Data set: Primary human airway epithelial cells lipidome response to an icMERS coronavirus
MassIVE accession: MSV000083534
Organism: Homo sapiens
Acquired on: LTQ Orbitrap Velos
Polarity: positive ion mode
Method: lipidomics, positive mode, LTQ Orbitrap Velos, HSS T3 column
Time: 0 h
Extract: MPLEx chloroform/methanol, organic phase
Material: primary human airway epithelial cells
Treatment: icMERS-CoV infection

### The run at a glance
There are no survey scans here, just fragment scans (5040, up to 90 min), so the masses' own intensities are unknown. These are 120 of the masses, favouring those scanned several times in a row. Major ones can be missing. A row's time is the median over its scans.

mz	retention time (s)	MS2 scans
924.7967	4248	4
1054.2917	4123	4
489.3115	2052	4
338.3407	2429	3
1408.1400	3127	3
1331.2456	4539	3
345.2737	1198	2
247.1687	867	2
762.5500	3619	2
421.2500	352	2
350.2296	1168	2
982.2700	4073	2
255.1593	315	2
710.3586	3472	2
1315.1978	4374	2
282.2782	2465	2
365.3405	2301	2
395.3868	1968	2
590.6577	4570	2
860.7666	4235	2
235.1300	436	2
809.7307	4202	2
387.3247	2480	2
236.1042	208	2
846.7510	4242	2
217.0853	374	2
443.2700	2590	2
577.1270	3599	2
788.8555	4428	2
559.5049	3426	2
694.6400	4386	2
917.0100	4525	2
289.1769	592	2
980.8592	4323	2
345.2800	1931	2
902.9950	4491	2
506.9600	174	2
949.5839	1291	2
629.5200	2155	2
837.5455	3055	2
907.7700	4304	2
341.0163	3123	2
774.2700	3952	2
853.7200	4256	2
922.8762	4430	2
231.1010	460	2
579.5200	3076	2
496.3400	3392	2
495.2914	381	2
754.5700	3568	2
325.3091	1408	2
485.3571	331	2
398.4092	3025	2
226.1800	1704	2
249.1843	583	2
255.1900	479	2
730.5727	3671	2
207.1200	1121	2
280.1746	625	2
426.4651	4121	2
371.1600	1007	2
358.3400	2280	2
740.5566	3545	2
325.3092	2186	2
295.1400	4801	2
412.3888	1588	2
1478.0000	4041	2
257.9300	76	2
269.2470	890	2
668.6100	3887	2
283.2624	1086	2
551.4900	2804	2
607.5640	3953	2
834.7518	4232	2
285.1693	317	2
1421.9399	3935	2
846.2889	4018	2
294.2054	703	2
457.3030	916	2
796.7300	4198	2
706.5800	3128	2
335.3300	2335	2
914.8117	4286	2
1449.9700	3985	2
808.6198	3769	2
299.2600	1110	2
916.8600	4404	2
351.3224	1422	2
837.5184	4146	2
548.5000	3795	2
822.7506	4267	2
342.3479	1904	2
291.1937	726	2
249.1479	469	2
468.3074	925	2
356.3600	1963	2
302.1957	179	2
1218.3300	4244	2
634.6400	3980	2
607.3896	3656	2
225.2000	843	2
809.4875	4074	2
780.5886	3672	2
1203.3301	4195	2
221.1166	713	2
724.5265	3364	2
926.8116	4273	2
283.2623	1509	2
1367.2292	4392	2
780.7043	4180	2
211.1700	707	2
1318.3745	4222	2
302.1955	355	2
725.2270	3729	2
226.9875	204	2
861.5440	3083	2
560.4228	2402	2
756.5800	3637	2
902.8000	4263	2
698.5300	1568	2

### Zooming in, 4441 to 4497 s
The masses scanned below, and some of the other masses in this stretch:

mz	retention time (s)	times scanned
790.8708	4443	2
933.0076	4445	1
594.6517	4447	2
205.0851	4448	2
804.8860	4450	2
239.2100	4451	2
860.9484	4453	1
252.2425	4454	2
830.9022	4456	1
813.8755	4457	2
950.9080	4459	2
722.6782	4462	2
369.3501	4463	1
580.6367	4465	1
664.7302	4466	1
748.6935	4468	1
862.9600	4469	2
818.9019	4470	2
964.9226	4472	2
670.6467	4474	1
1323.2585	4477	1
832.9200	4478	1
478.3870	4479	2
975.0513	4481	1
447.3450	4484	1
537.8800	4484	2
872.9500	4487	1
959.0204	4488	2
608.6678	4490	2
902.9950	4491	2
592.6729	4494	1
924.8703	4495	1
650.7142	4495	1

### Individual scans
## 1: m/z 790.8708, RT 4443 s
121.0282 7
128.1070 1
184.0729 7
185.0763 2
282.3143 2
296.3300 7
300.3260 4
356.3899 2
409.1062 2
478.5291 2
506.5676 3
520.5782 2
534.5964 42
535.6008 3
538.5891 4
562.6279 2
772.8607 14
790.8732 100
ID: Losses from the precursor: H2O to 772.8607. [M+H]+ of C54H111NO; a weak lead is N,N-dioctadecyloctadecan-1-amine oxide, CCCCCCCCCCCCCCCCCC[N+]([O-])(CCCCCCCCCCCCCCCCCC)CCCCCCCCCCCCCCCCCC or something close to it. This scan alone may not settle the call. (p = 0.55)

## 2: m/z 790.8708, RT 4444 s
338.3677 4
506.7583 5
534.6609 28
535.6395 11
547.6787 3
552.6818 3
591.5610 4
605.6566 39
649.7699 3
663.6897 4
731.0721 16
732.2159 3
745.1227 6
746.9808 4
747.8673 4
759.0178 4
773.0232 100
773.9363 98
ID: Tentative composition C54H112NO+. This scan alone may not settle the call.

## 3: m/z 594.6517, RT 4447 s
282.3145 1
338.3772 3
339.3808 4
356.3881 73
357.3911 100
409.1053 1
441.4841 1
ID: Tentative composition C40H84NO+.

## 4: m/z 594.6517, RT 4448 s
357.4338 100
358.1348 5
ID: Tentative composition C40H84NO+.

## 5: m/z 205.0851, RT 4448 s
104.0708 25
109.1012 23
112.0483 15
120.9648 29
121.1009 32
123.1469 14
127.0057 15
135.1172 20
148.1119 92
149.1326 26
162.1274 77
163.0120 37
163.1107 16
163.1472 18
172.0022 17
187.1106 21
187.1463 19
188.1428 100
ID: Fragments with one fitting formula: 121.1009 C9H13+, 109.1012 C8H13+. Formula: undetermined. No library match.

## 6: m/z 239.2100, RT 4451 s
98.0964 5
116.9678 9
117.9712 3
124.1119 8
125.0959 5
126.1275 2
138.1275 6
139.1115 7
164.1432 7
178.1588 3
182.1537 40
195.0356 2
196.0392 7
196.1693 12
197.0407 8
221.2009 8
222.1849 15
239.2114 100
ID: Losses from the precursor: NH3 to 222.1849, H2O to 221.2009. Likely formula C14H26N2O ([M+H]+, ion C14H27N2O+). (p = 0.71)

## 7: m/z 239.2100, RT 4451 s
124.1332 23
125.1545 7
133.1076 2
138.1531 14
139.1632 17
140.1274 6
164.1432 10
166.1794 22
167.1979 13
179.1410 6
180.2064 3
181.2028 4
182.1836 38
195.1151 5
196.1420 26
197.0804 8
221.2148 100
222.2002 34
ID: Composition C14H27N2O+; not identified further. This scan alone may not settle the call. Much of the strong signal is not assigned to this ion.

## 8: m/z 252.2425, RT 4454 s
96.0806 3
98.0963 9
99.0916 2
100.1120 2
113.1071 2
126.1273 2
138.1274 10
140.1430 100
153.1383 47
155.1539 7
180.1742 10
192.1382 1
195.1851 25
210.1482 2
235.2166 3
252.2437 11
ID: Likely formula C15H29N3 ([M+H]+, ion C15H30N3+). (p = 0.98)

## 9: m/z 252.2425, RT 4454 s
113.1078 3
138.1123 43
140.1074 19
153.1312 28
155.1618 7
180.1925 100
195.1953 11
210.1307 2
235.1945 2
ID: Composition C15H30N3+; not identified further. This scan alone may not settle the call. Much of the strong signal is not assigned to this ion.

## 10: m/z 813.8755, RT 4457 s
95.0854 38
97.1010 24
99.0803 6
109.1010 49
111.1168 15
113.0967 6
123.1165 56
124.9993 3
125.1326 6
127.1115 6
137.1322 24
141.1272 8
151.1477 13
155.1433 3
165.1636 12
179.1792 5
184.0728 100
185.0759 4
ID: Fragments with one fitting formula: 137.1322 C10H17+, 123.1165 C9H15+, 109.1010 C8H13+, 97.1010 C7H13+, 95.0854 C7H11+. Formula: undetermined. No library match.

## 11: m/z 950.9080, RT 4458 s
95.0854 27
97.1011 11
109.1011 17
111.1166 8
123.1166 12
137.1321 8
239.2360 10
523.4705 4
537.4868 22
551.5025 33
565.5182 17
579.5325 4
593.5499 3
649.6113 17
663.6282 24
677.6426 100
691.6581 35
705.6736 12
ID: [M+NH4]+ of TG 57:0, C60H116O6 (rule-based lipid annotation).

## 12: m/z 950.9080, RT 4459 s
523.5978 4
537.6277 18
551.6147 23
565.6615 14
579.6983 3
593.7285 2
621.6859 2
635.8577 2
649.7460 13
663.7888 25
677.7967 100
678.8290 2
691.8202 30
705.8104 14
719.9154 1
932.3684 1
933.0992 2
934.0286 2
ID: Tentative composition C60H120NO6+.

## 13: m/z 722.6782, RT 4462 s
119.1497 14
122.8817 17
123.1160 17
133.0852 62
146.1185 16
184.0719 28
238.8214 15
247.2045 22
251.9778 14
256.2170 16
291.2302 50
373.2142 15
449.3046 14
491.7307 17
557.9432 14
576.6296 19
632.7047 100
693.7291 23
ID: Tentative composition C49H88NO2+. This scan alone may not settle the call.

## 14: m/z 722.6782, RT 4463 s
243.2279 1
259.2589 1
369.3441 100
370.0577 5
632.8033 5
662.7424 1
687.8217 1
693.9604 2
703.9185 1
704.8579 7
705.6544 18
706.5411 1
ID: Losses from the precursor: NH3 to 705.6544. Tentative composition C49H88NO2+. Much of the strong signal is not assigned to this ion.

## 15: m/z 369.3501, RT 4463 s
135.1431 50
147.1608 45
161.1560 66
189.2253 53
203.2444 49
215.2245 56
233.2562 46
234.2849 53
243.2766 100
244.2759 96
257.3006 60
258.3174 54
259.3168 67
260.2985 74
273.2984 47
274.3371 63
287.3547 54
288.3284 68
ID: Composition C27H45+; not identified further. This scan alone may not settle the call. Much of the strong signal is not assigned to this ion.

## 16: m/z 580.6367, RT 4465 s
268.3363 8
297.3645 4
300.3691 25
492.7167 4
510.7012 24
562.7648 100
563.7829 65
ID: Reads as inorganic or metal-containing ion. (p = 0.65)

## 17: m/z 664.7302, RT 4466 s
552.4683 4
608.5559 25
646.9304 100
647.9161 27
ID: Reads as inorganic or metal-containing ion. (p = 0.80)

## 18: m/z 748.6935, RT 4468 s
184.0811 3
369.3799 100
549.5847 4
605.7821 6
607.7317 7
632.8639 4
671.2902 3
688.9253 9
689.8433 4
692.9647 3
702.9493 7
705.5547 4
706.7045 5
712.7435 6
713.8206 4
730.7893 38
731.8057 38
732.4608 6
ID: Tentative composition C51H90NO2+. Much of the strong signal is not assigned to this ion.

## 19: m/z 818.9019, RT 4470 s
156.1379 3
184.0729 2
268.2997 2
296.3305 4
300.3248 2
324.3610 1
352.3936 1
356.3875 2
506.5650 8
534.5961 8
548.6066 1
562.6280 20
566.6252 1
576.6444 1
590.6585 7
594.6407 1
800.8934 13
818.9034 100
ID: Losses from the precursor: H2O to 800.8934. Fragments with one fitting formula: 156.1379 C9H18NO+. Formula: undetermined. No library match.

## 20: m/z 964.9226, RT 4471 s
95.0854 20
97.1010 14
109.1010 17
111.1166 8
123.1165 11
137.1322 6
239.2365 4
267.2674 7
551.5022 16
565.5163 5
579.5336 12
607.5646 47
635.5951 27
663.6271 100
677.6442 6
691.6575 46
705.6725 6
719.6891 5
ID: Lipid: TG 58:0 (C61H118O6, [M+NH4]+).

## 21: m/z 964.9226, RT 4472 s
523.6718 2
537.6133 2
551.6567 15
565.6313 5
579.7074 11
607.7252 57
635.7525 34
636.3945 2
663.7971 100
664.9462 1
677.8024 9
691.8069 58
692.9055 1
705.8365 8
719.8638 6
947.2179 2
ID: Tentative composition C61H122NO6+.

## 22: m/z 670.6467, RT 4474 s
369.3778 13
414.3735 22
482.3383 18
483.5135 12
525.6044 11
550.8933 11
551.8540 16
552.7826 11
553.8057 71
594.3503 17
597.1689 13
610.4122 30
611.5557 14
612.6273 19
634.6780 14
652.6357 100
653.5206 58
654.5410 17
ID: Losses from the precursor: H2O to 652.6357. Tentative composition C45H84NO2+.

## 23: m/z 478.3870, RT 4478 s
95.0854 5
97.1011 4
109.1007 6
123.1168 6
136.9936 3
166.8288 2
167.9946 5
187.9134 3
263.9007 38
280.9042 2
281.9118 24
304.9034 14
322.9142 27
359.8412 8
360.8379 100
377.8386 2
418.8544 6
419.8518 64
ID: Fragments with one fitting formula: 123.1168 C9H15+, 109.1007 C8H13+. Formula: undetermined. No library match.

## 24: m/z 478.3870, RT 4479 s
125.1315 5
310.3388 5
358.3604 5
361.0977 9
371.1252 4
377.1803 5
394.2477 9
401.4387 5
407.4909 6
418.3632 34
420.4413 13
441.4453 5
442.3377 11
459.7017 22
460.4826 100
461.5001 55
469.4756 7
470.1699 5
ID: Tentative composition C29H52NO4+. Much of the strong signal is not assigned to this ion.

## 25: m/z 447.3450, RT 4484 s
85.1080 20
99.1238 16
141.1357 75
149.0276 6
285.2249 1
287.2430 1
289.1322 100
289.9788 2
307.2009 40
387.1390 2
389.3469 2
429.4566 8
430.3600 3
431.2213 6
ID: Tentative composition C28H47O4+. Much of the strong signal is not assigned to this ion.

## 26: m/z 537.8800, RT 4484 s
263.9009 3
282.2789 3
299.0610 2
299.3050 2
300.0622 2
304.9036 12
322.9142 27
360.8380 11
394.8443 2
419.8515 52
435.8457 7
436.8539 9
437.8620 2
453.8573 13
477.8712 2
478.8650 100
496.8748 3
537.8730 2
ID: Reads as inorganic or metal-containing ion. (p = 0.80)

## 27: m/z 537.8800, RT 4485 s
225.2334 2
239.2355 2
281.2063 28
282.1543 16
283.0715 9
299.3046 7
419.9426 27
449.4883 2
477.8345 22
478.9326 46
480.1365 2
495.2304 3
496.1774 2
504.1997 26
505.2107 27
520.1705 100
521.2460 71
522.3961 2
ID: Reads as inorganic or metal-containing ion. This scan alone may not settle the call. (p = 0.77)

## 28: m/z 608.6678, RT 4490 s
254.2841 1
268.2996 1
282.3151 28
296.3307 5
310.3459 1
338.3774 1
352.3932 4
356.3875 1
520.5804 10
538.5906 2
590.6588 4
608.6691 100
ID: Composition C41H86NO+; not identified further. (p = 0.98)

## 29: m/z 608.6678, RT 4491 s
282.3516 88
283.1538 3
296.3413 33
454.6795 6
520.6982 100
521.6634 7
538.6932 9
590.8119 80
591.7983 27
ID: Composition C41H86NO+; not identified further. This scan alone may not settle the call.

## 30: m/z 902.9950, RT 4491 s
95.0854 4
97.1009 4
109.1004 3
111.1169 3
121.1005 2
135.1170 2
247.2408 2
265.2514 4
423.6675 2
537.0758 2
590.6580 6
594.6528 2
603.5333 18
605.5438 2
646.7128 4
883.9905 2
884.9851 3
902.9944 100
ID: Losses from the precursor: H2O to 884.9851. Fragments with one fitting formula: 121.1005 C9H13+, 111.1169 C8H15+, 109.1004 C8H13+, 97.1009 C7H13+, 95.0854 C7H11+. Formula: undetermined. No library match.

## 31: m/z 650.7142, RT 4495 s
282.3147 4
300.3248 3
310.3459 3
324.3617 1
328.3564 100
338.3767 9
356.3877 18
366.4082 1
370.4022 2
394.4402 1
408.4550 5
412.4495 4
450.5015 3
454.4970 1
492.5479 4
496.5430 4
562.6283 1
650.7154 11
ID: Tentative composition C44H92NO+. (p = 0.68)

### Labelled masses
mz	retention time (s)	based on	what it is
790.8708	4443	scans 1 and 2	tentatively N,N-dioctadecyloctadecan-1-amine oxide or an isomer, C54H111NO [M+H]+, usually a lab contaminant
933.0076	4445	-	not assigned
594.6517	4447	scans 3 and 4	tentatively C40H84NO+
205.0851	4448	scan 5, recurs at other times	not assigned (perhaps background, or a peak's tail)
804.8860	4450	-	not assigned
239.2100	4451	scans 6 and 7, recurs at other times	probably C14H26N2O [M+H]+ (perhaps background, or a peak's tail)
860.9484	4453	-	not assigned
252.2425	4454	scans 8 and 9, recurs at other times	probably C15H29N3 [M+H]+ (perhaps background, or a peak's tail)
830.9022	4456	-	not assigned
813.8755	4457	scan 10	not assigned
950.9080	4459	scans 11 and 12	TG 57:0, C60H116O6 [M+NH4]+
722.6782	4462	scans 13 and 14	tentatively C49H88NO2+
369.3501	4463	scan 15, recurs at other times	probably C27H45+ (the spectrum may be mixed) (perhaps background, or a peak's tail)
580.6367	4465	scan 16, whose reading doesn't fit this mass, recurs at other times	not assigned (perhaps background, or a peak's tail)
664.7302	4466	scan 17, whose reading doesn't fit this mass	not assigned
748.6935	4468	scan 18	tentatively C51H90NO2+ (the spectrum may be mixed)
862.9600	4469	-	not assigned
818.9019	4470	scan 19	not assigned
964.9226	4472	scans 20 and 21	TG 58:0, C61H118O6 [M+NH4]+
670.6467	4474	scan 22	tentatively C45H84NO2+
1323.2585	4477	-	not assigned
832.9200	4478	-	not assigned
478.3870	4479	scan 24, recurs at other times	tentatively C29H52NO4+ (the spectrum may be mixed) (perhaps background, or a peak's tail)
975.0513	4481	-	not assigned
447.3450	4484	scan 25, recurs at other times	tentatively C28H47O4+ (the spectrum may be mixed) (perhaps background, or a peak's tail)
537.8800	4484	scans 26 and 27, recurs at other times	probably an inorganic or metal-containing ion (perhaps background, or a peak's tail)
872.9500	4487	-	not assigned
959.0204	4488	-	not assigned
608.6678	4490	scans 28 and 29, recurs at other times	C41H86NO+ (perhaps background, or a peak's tail)
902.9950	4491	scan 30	not assigned
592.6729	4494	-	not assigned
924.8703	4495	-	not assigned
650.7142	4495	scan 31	tentatively C44H92NO+